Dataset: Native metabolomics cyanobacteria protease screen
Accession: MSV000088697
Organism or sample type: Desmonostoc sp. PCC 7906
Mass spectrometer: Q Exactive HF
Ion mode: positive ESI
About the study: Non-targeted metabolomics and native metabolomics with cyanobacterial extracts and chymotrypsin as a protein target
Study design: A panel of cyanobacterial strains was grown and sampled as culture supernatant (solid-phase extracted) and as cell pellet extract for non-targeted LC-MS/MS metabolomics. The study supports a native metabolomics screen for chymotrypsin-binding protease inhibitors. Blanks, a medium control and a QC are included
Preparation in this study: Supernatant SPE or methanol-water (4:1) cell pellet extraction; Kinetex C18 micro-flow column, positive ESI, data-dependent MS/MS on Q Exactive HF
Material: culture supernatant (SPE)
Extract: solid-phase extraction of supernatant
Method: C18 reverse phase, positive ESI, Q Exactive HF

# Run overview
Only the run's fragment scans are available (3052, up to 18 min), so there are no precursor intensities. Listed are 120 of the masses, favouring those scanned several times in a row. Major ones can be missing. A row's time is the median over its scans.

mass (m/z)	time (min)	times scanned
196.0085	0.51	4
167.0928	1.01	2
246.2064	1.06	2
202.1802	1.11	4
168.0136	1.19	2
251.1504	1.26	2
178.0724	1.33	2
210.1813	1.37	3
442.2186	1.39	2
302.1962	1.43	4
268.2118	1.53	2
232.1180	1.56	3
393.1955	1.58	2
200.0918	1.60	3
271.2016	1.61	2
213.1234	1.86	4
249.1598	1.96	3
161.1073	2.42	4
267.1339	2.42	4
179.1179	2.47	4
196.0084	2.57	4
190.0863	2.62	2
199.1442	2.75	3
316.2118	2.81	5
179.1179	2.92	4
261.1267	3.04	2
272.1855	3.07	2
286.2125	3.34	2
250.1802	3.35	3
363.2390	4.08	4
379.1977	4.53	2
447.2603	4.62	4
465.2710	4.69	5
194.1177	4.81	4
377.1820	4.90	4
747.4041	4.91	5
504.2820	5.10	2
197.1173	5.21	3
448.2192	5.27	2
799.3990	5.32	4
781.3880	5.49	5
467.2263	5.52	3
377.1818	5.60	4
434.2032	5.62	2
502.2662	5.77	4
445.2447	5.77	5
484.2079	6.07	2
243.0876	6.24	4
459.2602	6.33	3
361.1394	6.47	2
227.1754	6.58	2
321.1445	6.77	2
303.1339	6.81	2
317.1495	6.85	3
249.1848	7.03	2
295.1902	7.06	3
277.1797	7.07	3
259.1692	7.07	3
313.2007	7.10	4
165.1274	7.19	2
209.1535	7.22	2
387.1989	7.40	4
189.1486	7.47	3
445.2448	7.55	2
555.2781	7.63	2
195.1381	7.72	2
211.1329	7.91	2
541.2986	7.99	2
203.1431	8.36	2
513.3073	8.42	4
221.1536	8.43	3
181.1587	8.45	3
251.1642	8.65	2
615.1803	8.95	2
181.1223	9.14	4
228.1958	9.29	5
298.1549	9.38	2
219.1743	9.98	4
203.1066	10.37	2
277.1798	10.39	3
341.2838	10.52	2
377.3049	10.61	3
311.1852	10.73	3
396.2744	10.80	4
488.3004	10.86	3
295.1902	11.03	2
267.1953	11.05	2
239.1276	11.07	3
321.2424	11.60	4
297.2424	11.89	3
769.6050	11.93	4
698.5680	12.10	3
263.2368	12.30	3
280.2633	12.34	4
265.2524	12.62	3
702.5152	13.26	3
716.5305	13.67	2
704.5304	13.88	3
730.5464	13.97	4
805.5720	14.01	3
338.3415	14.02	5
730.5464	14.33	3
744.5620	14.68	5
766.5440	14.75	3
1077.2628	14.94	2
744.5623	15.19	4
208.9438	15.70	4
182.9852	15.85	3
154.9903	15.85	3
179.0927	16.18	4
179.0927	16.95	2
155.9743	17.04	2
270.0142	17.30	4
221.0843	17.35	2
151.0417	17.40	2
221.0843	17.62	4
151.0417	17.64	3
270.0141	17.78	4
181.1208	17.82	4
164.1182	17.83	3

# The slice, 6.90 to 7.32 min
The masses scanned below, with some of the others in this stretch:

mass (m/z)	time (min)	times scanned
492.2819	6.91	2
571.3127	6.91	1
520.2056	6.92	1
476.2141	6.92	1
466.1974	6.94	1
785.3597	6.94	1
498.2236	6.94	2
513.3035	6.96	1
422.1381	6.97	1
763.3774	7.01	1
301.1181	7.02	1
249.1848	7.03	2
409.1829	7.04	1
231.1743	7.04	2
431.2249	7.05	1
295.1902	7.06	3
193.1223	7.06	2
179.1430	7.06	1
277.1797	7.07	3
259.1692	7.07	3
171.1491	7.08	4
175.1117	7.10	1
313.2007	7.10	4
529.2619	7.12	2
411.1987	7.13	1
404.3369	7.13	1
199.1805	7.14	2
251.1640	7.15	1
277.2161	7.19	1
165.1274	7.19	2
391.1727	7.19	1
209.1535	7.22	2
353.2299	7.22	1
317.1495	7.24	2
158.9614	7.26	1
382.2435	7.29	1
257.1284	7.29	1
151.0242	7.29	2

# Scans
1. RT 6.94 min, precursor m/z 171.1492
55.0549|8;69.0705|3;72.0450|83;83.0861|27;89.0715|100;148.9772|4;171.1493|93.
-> C9H19N2O+; most likely C9H18N2O as [M+H]+. No structure assigned. Estimated probability 0.90.
Peak formulas, by exact mass:
  m/z 55.0549 C4H7+
  m/z 72.0450 C3H6NO+ loss of C6H13N
  m/z 83.0861 C6H11+ loss of C3H8N2O
  m/z 89.0715 C3H9N2O+ loss of C6H10
  m/z 171.1493 precursor
Structure candidates for C9H18N2O [M+H]+, most likely first:
  3-Cyclohexyl-1,1-dimethylurea, CN(C)C(=O)NC1CCCCC1, p=0.28
  not listed, p=0.72

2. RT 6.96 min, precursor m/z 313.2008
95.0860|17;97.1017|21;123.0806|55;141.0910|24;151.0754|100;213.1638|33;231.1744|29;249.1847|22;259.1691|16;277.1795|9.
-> Ion formula C17H29O5+; adduct and structure open. Estimated probability 0.97.
Peak formulas, by exact mass:
  m/z 95.0860 C7H11+
  m/z 97.1017 C7H13+
  m/z 123.0806 C8H11O+
  m/z 141.0910 C8H13O2+
  m/z 151.0754 C9H11O2+
  m/z 213.1638 C16H21+
  m/z 231.1744 C16H23O+
  m/z 249.1847 C16H25O2+ loss of CH2O2 + H2O
  m/z 259.1691 C17H23O2+ loss of 3 H2O

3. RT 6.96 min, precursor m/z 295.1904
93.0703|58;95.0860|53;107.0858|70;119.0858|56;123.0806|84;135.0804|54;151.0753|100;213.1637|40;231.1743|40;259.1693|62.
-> Ion formula C17H27O4+; adduct and structure open. Estimated probability 0.99.
Peak formulas, by exact mass:
  m/z 93.0703 C7H9+
  m/z 95.0860 C7H11+
  m/z 107.0858 C8H11+
  m/z 119.0858 C9H11+
  m/z 123.0806 C8H11O+
  m/z 135.0804 C9H11O+
  m/z 151.0753 C9H11O2+
  m/z 213.1637 C16H21+
  m/z 231.1743 C16H23O+ loss of CH2O2 + H2O
  m/z 259.1693 C17H23O2+ loss of 2 H2O

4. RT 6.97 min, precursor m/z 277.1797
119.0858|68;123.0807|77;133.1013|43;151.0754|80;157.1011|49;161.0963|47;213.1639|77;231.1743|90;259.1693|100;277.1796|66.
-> Ion formula C17H25O3+; adduct and structure open. Estimated probability 1.00.
Peak formulas, by exact mass:
  m/z 119.0858 C9H11+
  m/z 123.0807 C8H11O+
  m/z 133.1013 C10H13+
  m/z 151.0754 C9H11O2+
  m/z 157.1011 C12H13+
  m/z 161.0963 C11H13O+
  m/z 213.1639 C16H21+ loss of CH2O2 + H2O
  m/z 231.1743 C16H23O+ loss of CH2O2
  m/z 259.1693 C17H23O2+ loss of H2O
  m/z 277.1796 precursor

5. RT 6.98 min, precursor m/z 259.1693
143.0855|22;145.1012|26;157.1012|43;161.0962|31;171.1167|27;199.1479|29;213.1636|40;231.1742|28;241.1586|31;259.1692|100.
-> Ion formula C17H23O2+; adduct and structure open. Estimated probability 1.00.
Peak formulas, by exact mass:
  m/z 143.0855 C11H11+
  m/z 145.1012 C11H13+
  m/z 157.1012 C12H13+
  m/z 161.0962 C11H13O+ loss of C6H10O
  m/z 171.1167 C13H15+ loss of C4H8O2
  m/z 199.1479 C15H19+ loss of C2H4O2
  m/z 213.1636 C16H21+ loss of CH2O2
  m/z 231.1742 C16H23O+ loss of CO
  m/z 241.1586 C17H21O+ loss of H2O
  m/z 259.1692 precursor

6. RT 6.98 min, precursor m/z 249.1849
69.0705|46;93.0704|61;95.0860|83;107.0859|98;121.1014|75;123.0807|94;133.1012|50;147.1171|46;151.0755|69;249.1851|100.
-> Ion formula C16H25O2+; adduct and structure open. Estimated probability 1.00.
Peak formulas, by exact mass:
  m/z 69.0705 C5H9+
  m/z 93.0704 C7H9+
  m/z 95.0860 C7H11+
  m/z 107.0859 C8H11+
  m/z 121.1014 C9H13+
  m/z 123.0807 C8H11O+
  m/z 133.1012 C10H13+
  m/z 147.1171 C11H15+
  m/z 151.0755 C9H11O2+ loss of C7H14
  m/z 249.1851 precursor

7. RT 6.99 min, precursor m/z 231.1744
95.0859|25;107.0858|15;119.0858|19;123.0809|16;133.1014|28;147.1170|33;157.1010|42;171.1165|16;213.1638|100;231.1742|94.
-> Ion formula C16H23O+; adduct and structure open. Estimated probability 1.00.
Peak formulas, by exact mass:
  m/z 95.0859 C7H11+
  m/z 107.0858 C8H11+
  m/z 119.0858 C9H11+
  m/z 123.0809 C8H11O+
  m/z 133.1014 C10H13+ loss of C6H10O
  m/z 147.1170 C11H15+ loss of C5H8O
  m/z 157.1010 C12H13+ loss of C4H10O
  m/z 171.1165 C13H15+ loss of C3H8O
  m/z 213.1638 C16H21+ loss of H2O
  m/z 231.1742 precursor

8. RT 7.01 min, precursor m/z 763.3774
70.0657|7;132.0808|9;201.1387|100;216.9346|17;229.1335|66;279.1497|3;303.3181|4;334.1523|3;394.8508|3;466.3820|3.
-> By mass alone: 132.0808 C9H10N+, 70.0657 C4H8N+. Formula: undetermined. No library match.

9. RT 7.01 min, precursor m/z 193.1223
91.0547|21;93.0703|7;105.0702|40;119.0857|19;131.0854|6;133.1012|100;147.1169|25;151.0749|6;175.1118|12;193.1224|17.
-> Ion formula C12H17O2+; adduct and structure open. Estimated probability 1.00.
Peak formulas, by exact mass:
  m/z 91.0547 C7H7+
  m/z 93.0703 C7H9+
  m/z 105.0702 C8H9+ loss of C4H8O2
  m/z 119.0857 C9H11+ loss of C3H6O2
  m/z 131.0854 C10H11+ loss of C2H6O2
  m/z 133.1012 C10H13+ loss of C2H4O2
  m/z 147.1169 C11H15+ loss of CH2O2
  m/z 151.0749 C9H11O2+ loss of C3H6
  m/z 175.1118 C12H15O+ loss of H2O
  m/z 193.1224 precursor

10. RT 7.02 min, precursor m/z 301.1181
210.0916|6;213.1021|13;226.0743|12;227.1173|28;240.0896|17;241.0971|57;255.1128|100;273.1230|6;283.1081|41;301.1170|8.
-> Ion formula C16H17N2O4+; adduct and structure open. Estimated probability 1.00.
Peak formulas, by exact mass:
  m/z 210.0916 C14H12NO+ loss of C2H5NO3
  m/z 213.1021 C13H13N2O+ loss of C3H4O3
  m/z 226.0743 C13H10N2O2+•
  m/z 240.0896 C14H12N2O2+•
  m/z 241.0971 C14H13N2O2+ loss of C2H4O2
  m/z 255.1128 C15H15N2O2+ loss of CH2O2
  m/z 283.1081 C16H15N2O3+ loss of H2O
  m/z 301.1170 precursor

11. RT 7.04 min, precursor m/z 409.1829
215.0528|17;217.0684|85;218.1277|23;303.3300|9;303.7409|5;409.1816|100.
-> Tentative formulas, best first: C19H30NaO8+, score 0.25. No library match.

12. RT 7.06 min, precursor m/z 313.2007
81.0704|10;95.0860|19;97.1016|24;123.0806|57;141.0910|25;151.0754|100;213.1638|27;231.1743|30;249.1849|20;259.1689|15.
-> Ion formula C17H29O5+; adduct and structure open. Estimated probability 0.97.
Peak formulas, by exact mass:
  m/z 81.0704 C6H9+
  m/z 95.0860 C7H11+
  m/z 97.1016 C7H13+
  m/z 123.0806 C8H11O+
  m/z 141.0910 C8H13O2+
  m/z 151.0754 C9H11O2+
  m/z 213.1638 C16H21+
  m/z 231.1743 C16H23O+
  m/z 249.1849 C16H25O2+ loss of CH2O2 + H2O

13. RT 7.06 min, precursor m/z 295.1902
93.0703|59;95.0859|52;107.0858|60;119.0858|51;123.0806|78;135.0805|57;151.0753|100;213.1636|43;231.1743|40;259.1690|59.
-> Ion formula C17H27O4+; adduct and structure open. Estimated probability 0.99.
Peak formulas, by exact mass:
  m/z 93.0703 C7H9+
  m/z 95.0859 C7H11+
  m/z 107.0858 C8H11+
  m/z 119.0858 C9H11+
  m/z 123.0806 C8H11O+
  m/z 135.0805 C9H11O+
  m/z 151.0753 C9H11O2+
  m/z 213.1636 C16H21+
  m/z 231.1743 C16H23O+ loss of CH2O2 + H2O
  m/z 259.1690 C17H23O2+ loss of 2 H2O

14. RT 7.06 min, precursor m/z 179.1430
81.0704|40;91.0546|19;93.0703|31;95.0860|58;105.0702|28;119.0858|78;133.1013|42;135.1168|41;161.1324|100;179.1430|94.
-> Level 3: related to the [M+H-2H2O]+ ion of 10-Hydroxydecanoic acid, O=C(O)CCCCCCCCCO, with +C2H2 (+26.0157 Da). 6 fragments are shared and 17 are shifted. Ion formula C12H19O+. Probably C2H2 more (two carbons and a double bond); the site is not known. The link is tentative.
Peak formulas, by exact mass:
  m/z 81.0704 C6H9+ loss of C6H10O
  m/z 91.0546 C7H7+ loss of C5H12O
  m/z 93.0703 C7H9+ loss of C5H10O
  m/z 95.0860 C7H11+ loss of C5H8O
  m/z 105.0702 C8H9+ loss of C4H10O
  m/z 119.0858 C9H11+ loss of C3H8O
  m/z 133.1013 C10H13+ loss of C2H6O
  m/z 135.1168 C10H15+ loss of C2H4O
  m/z 161.1324 C12H17+ loss of H2O
  m/z 179.1430 precursor

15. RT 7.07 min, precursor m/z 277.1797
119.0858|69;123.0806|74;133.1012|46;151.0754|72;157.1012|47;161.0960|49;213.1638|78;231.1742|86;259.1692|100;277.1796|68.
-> Ion formula C17H25O3+; adduct and structure open. Estimated probability 1.00.
Peak formulas, by exact mass:
  m/z 119.0858 C9H11+
  m/z 123.0806 C8H11O+
  m/z 133.1012 C10H13+
  m/z 151.0754 C9H11O2+
  m/z 157.1012 C12H13+
  m/z 161.0960 C11H13O+
  m/z 213.1638 C16H21+ loss of CH2O2 + H2O
  m/z 231.1742 C16H23O+ loss of CH2O2
  m/z 259.1692 C17H23O2+ loss of H2O
  m/z 277.1796 precursor

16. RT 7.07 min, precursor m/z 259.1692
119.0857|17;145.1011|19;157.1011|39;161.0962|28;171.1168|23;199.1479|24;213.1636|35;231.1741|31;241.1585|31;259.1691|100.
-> Ion formula C17H23O2+; adduct and structure open. Estimated probability 1.00.
Peak formulas, by exact mass:
  m/z 119.0857 C9H11+
  m/z 145.1011 C11H13+
  m/z 157.1011 C12H13+
  m/z 161.0962 C11H13O+ loss of C6H10O
  m/z 171.1168 C13H15+ loss of C4H8O2
  m/z 199.1479 C15H19+ loss of C2H4O2
  m/z 213.1636 C16H21+ loss of CH2O2
  m/z 231.1741 C16H23O+ loss of CO
  m/z 241.1585 C17H21O+ loss of H2O
  m/z 259.1691 precursor

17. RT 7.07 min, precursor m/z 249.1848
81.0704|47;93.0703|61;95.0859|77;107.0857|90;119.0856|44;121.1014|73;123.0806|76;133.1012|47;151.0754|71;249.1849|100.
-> Ion formula C16H25O2+; adduct and structure open. Estimated probability 1.00.
Peak formulas, by exact mass:
  m/z 81.0704 C6H9+
  m/z 93.0703 C7H9+
  m/z 95.0859 C7H11+
  m/z 107.0857 C8H11+
  m/z 119.0856 C9H11+
  m/z 121.1014 C9H13+
  m/z 123.0806 C8H11O+
  m/z 133.1012 C10H13+
  m/z 151.0754 C9H11O2+ loss of C7H14
  m/z 249.1849 precursor

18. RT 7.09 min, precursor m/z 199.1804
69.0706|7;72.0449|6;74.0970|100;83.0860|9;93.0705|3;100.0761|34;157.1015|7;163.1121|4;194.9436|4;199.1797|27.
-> C11H23N2O+; most likely C11H22N2O as [M+H]+. No structure assigned. Estimated probability 0.94. Likely class: Organic carbonic acids and derivatives.
Peak formulas, by exact mass:
  m/z 69.0706 C5H9+
  m/z 72.0449 C3H6NO+
  m/z 74.0970 C4H12N+
  m/z 83.0860 C6H11+
  m/z 100.0761 C5H10NO+ loss of C6H13N
  m/z 199.1797 precursor
Structure candidates for C11H22N2O [M+H]+, most likely first:
  3-cyclohexyl-1,1-diethylurea, CCN(CC)C(=O)NC1CCCCC1, p=0.20
  not listed, p=0.80

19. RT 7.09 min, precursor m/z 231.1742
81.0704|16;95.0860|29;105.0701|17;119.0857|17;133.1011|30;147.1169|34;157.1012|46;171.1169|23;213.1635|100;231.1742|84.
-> Ion formula C16H23O+; adduct and structure open. Estimated probability 1.00.
Peak formulas, by exact mass:
  m/z 81.0704 C6H9+
  m/z 95.0860 C7H11+
  m/z 105.0701 C8H9+
  m/z 119.0857 C9H11+
  m/z 133.1011 C10H13+ loss of C6H10O
  m/z 147.1169 C11H15+ loss of C5H8O
  m/z 157.1012 C12H13+ loss of C4H10O
  m/z 171.1169 C13H15+ loss of C3H8O
  m/z 213.1635 C16H21+ loss of H2O
  m/z 231.1742 precursor

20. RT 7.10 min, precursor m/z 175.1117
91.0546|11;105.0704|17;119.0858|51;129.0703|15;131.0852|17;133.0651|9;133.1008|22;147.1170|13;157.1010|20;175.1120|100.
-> Ion formula C12H15O+; adduct and structure open. Estimated probability 1.00.
Peak formulas, by exact mass:
  m/z 91.0546 C7H7+ loss of C5H8O
  m/z 105.0704 C8H9+ loss of C4H6O
  m/z 119.0858 C9H11+ loss of C3H4O
  m/z 129.0703 C10H9+ loss of C2H6O
  m/z 131.0852 C10H11+ loss of C2H4O
  m/z 133.0651 C9H9O+ loss of C3H6
  m/z 133.1008 C10H13+ loss of C2H2O
  m/z 147.1170 C11H15+ loss of CO
  m/z 157.1010 C12H13+ loss of H2O
  m/z 175.1120 precursor

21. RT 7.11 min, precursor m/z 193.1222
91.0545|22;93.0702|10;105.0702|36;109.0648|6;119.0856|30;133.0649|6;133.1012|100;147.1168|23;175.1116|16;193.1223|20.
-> Ion formula C12H17O2+; adduct and structure open. Estimated probability 1.00.
Peak formulas, by exact mass:
  m/z 91.0545 C7H7+
  m/z 93.0702 C7H9+
  m/z 105.0702 C8H9+ loss of C4H8O2
  m/z 109.0648 C7H9O+ loss of C5H8O
  m/z 119.0856 C9H11+ loss of C3H6O2
  m/z 133.0649 C9H9O+ loss of C3H8O
  m/z 133.1012 C10H13+ loss of C2H4O2
  m/z 147.1168 C11H15+ loss of CH2O2
  m/z 175.1116 C12H15O+ loss of H2O
  m/z 193.1223 precursor

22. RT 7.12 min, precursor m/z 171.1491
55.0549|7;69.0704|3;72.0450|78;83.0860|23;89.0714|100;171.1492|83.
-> C9H19N2O+; most likely C9H18N2O as [M+H]+. No structure assigned. Estimated probability 0.91.
Peak formulas, by exact mass:
  m/z 55.0549 C4H7+
  m/z 72.0450 C3H6NO+ loss of C6H13N
  m/z 83.0860 C6H11+ loss of C3H8N2O
  m/z 89.0714 C3H9N2O+ loss of C6H10
  m/z 171.1492 precursor
Structure candidates for C9H18N2O [M+H]+, most likely first:
  3-Cyclohexyl-1,1-dimethylurea, CN(C)C(=O)NC1CCCCC1, p=0.28
  not listed, p=0.72

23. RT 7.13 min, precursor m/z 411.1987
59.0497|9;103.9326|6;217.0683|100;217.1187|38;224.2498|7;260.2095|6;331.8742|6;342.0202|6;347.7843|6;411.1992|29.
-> By mass alone: 59.0497 C3H7O+. Tentative formulas, best first: C17H35N2O5S2+, score 0.09. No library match.

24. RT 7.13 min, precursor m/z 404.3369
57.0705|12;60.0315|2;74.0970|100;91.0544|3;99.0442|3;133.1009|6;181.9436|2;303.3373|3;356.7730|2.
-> Ion formula probably C22H46NO5+. Estimated probability 0.76.
Peak formulas, by exact mass:
  m/z 57.0705 C4H9+
  m/z 74.0970 C4H12N+
  m/z 133.1009 C10H13+

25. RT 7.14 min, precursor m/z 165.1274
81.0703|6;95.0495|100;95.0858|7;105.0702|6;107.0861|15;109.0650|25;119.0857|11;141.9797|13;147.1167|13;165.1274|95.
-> Ion formula C11H17O+; adduct and structure open. Estimated probability 1.00.
Peak formulas, by exact mass:
  m/z 81.0703 C6H9+ loss of C5H8O
  m/z 95.0495 C6H7O+ loss of C5H10
  m/z 95.0858 C7H11+ loss of C4H6O
  m/z 105.0702 C8H9+ loss of C3H8O
  m/z 107.0861 C8H11+ loss of C3H6O
  m/z 109.0650 C7H9O+ loss of C4H8
  m/z 119.0857 C9H11+ loss of C2H6O
  m/z 147.1167 C11H15+ loss of H2O
  m/z 165.1274 precursor

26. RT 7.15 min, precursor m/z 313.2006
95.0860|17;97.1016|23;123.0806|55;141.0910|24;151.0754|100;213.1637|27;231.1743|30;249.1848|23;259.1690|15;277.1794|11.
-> Ion formula C17H29O5+; adduct and structure open. Estimated probability 0.97.
Peak formulas, by exact mass:
  m/z 95.0860 C7H11+
  m/z 97.1016 C7H13+
  m/z 123.0806 C8H11O+
  m/z 141.0910 C8H13O2+
  m/z 151.0754 C9H11O2+
  m/z 213.1637 C16H21+
  m/z 231.1743 C16H23O+
  m/z 249.1848 C16H25O2+ loss of CH2O2 + H2O
  m/z 259.1690 C17H23O2+ loss of 3 H2O

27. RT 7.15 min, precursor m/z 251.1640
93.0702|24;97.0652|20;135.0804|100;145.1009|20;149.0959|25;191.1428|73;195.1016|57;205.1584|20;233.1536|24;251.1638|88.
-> C15H23O3+; most likely C15H22O3 as [M+H]+. No structure assigned. Estimated probability 0.74.
Peak formulas, by exact mass:
  m/z 93.0702 C7H9+
  m/z 97.0652 C6H9O+
  m/z 135.0804 C9H11O+
  m/z 145.1009 C11H13+
  m/z 149.0959 C10H13O+
  m/z 191.1428 C13H19O+ loss of C2H4O2
  m/z 195.1016 C11H15O3+ loss of C4H8
  m/z 205.1584 C14H21O+ loss of CH2O2
  m/z 233.1536 C15H21O2+ loss of H2O
  m/z 251.1638 precursor

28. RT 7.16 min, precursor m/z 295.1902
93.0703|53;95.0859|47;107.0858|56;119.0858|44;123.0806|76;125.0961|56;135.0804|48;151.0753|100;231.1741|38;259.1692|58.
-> Ion formula C17H27O4+; adduct and structure open. Estimated probability 0.99.
Peak formulas, by exact mass:
  m/z 93.0703 C7H9+
  m/z 95.0859 C7H11+
  m/z 107.0858 C8H11+
  m/z 119.0858 C9H11+
  m/z 123.0806 C8H11O+
  m/z 125.0961 C8H13O+
  m/z 135.0804 C9H11O+
  m/z 151.0753 C9H11O2+
  m/z 231.1741 C16H23O+ loss of CH2O2 + H2O
  m/z 259.1692 C17H23O2+ loss of 2 H2O

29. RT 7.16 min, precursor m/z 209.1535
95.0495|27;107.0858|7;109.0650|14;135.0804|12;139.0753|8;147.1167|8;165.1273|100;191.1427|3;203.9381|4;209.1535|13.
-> Ion formula C13H21O2+; adduct and structure open. Estimated probability 0.99.
Peak formulas, by exact mass:
  m/z 95.0495 C6H7O+
  m/z 107.0858 C8H11+
  m/z 109.0650 C7H9O+
  m/z 135.0804 C9H11O+ loss of C4H10O
  m/z 139.0753 C8H11O2+ loss of C5H10
  m/z 147.1167 C11H15+ loss of C2H6O2
  m/z 165.1273 C11H17O+ loss of C2H4O
  m/z 209.1535 precursor

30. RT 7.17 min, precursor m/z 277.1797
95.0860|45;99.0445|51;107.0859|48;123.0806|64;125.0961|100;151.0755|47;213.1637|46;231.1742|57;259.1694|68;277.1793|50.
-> Ion formula C17H25O3+; adduct and structure open. Estimated probability 1.00.
Peak formulas, by exact mass:
  m/z 95.0860 C7H11+
  m/z 99.0445 C5H7O2+
  m/z 107.0859 C8H11+
  m/z 123.0806 C8H11O+
  m/z 125.0961 C8H13O+
  m/z 151.0755 C9H11O2+
  m/z 213.1637 C16H21+ loss of CH2O2 + H2O
  m/z 231.1742 C16H23O+ loss of CH2O2
  m/z 259.1694 C17H23O2+ loss of H2O
  m/z 277.1793 precursor

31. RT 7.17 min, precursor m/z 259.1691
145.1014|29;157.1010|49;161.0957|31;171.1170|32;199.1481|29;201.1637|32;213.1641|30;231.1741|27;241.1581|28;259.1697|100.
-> Ion formula C17H23O2+; adduct and structure open. Estimated probability 1.00.
Peak formulas, by exact mass:
  m/z 145.1014 C11H13+
  m/z 157.1010 C12H13+
  m/z 161.0957 C11H13O+ loss of C6H10O
  m/z 171.1170 C13H15+ loss of C4H8O2
  m/z 199.1481 C15H19+ loss of C2H4O2
  m/z 201.1637 C15H21+ loss of C2H2O2
  m/z 213.1641 C16H21+ loss of CH2O2
  m/z 231.1741 C16H23O+ loss of CO
  m/z 259.1697 precursor

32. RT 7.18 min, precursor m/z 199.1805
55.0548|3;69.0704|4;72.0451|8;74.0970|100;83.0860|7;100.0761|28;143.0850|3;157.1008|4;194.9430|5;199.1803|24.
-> C11H23N2O+; most likely C11H22N2O as [M+H]+. No structure assigned. Estimated probability 0.95.
Peak formulas, by exact mass:
  m/z 72.0451 C3H6NO+
  m/z 74.0970 C4H12N+
  m/z 83.0860 C6H11+
  m/z 100.0761 C5H10NO+ loss of C6H13N
  m/z 199.1803 precursor
Structure candidates for C11H22N2O [M+H]+, most likely first:
  3-cyclohexyl-1,1-diethylurea, CCN(CC)C(=O)NC1CCCCC1, p=0.20
  not listed, p=0.80

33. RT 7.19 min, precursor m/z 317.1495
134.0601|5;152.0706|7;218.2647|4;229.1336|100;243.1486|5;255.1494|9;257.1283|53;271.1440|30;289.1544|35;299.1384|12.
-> C17H21N2O4+; most likely C17H20N2O4 as [M+H]+. No structure assigned. Estimated probability 0.86. Likely class: Tetrapyrroles and derivatives.
Peak formulas, by exact mass:
  m/z 134.0601 C8H8NO+
  m/z 152.0706 C8H10NO2+
  m/z 229.1336 C14H17N2O+ loss of C3H4O3
  m/z 255.1494 C16H19N2O+ loss of CH2O3
  m/z 257.1283 C15H17N2O2+ loss of C2H4O2
  m/z 271.1440 C16H19N2O2+ loss of CH2O2
Structure candidates for C17H20N2O4 [M+H]+, most likely first:
  CCC1=C(C)C(=O)NC1=Cc1[nH]c(C=O)c(CCC(=O)O)c1C (in silico), p=0.11
  CCC1=C(C)C(=Cc2[nH]c(C=O)c(CCC(=O)O)c2C)NC1=O (in silico), p=0.05
  not listed, p=0.84

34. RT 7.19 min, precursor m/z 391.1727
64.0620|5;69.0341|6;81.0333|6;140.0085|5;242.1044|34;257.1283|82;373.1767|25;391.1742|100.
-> By mass alone: 81.0333 C5H5O+, 69.0341 C4H5O+. Formula: undetermined. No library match.

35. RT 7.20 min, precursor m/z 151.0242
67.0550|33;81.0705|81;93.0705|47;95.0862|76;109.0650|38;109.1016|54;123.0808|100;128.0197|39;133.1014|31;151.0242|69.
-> Formula: undetermined. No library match.

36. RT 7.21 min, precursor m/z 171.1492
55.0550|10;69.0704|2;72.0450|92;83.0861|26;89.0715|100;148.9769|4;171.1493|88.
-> C9H19N2O+; most likely C9H18N2O as [M+H]+. No structure assigned. Estimated probability 0.91.
Peak formulas, by exact mass:
  m/z 55.0550 C4H7+
  m/z 72.0450 C3H6NO+ loss of C6H13N
  m/z 83.0861 C6H11+ loss of C3H8N2O
  m/z 89.0715 C3H9N2O+ loss of C6H10
  m/z 171.1493 precursor
Structure candidates for C9H18N2O [M+H]+, most likely first:
  3-Cyclohexyl-1,1-dimethylurea, CN(C)C(=O)NC1CCCCC1, p=0.28
  not listed, p=0.72

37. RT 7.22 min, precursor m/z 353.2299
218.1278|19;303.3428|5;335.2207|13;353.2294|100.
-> Ion formula probably C18H34NaO5+. Estimated probability 0.88.
Peak formulas, by exact mass:
  m/z 335.2207 C18H32NaO4+ loss of H2O
  m/z 353.2294 precursor

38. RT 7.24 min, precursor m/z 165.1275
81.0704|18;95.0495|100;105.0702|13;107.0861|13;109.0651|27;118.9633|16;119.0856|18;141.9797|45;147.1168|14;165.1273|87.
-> Ion formula C11H17O+; adduct and structure open. Estimated probability 1.00.
Peak formulas, by exact mass:
  m/z 81.0704 C6H9+ loss of C5H8O
  m/z 95.0495 C6H7O+ loss of C5H10
  m/z 105.0702 C8H9+ loss of C3H8O
  m/z 107.0861 C8H11+ loss of C3H6O
  m/z 109.0651 C7H9O+ loss of C4H8
  m/z 119.0856 C9H11+ loss of C2H6O
  m/z 147.1168 C11H15+ loss of H2O
  m/z 165.1273 precursor

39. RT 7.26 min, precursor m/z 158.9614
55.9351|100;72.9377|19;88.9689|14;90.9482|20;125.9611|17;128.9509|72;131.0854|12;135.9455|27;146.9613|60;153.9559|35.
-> Likely salt cluster ion. Estimated probability 0.80.

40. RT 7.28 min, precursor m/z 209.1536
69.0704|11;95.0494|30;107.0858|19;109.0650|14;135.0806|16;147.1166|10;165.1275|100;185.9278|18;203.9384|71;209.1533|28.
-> Ion formula C13H21O2+; adduct and structure open. Estimated probability 0.99.
Peak formulas, by exact mass:
  m/z 69.0704 C5H9+
  m/z 95.0494 C6H7O+
  m/z 107.0858 C8H11+
  m/z 109.0650 C7H9O+
  m/z 135.0806 C9H11O+ loss of C4H10O
  m/z 147.1166 C11H15+ loss of C2H6O2
  m/z 165.1275 C11H17O+ loss of C2H4O
  m/z 209.1533 precursor

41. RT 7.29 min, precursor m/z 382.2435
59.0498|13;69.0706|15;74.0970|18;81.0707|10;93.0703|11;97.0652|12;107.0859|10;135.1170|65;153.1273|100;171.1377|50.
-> Ion formula probably C17H36NO8+. Estimated probability 0.55.
Peak formulas, by exact mass:
  m/z 59.0498 C3H7O+
  m/z 69.0706 C5H9+
  m/z 74.0970 C4H12N+
  m/z 81.0707 C6H9+
  m/z 93.0703 C7H9+
  m/z 97.0652 C6H9O+
  m/z 107.0859 C8H11+
  m/z 135.1170 C10H15+
  m/z 153.1273 C10H17O+
  m/z 171.1377 C10H19O2+

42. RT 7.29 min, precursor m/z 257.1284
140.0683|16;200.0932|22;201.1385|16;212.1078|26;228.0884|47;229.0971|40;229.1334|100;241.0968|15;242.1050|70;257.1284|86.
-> Ion formula C15H17N2O2+; adduct and structure open. Possibly formed in the source. Estimated probability 1.00.
Peak formulas, by exact mass:
  m/z 201.1385 C13H17N2+ loss of C2O2
  m/z 212.1078 C14H14NO+ loss of CH3NO
  m/z 229.0971 C13H13N2O2+ loss of C2H4
  m/z 229.1334 C14H17N2O+ loss of CO
  m/z 242.1050 C14H14N2O2+•
  m/z 257.1284 precursor

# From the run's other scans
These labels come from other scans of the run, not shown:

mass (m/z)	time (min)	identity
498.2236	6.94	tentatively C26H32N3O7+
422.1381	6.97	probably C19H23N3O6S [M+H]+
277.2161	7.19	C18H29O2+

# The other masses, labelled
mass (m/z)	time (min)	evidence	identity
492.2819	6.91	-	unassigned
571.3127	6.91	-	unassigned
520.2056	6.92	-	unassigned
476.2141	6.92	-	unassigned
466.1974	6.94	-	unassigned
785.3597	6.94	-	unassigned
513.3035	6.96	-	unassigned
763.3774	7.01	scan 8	unassigned
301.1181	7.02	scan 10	C16H17N2O4+
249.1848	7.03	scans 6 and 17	C16H25O2+
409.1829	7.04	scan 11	unassigned
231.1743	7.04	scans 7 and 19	C16H23O+
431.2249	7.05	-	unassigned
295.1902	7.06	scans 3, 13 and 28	C17H27O4+
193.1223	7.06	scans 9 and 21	C12H17O2+
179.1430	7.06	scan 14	C12H19O+
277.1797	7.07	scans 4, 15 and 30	C17H25O3+
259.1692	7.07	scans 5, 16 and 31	C17H23O2+
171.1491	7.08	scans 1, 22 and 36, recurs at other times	probably C9H18N2O [M+H]+ (perhaps background, or a peak's tail)
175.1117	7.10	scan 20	C12H15O+
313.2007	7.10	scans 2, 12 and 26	C17H29O5+
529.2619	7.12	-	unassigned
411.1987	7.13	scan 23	unassigned
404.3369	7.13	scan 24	tentatively C22H46NO5+
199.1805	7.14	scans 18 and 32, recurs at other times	probably C11H22N2O [M+H]+ (perhaps background, or a peak's tail)
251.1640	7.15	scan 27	probably C15H22O3 [M+H]+
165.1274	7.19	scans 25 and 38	C11H17O+
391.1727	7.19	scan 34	unassigned
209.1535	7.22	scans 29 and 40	C13H21O2+
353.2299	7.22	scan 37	tentatively C18H34NaO5+
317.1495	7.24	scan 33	probably C17H20N2O4 [M+H]+
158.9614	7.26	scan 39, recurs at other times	probably a salt cluster ion (perhaps background, or a peak's tail)
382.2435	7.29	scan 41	tentatively C17H36NO8+
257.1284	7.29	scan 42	C15H17N2O2+
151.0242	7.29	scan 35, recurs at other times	unassigned (perhaps background, or a peak's tail)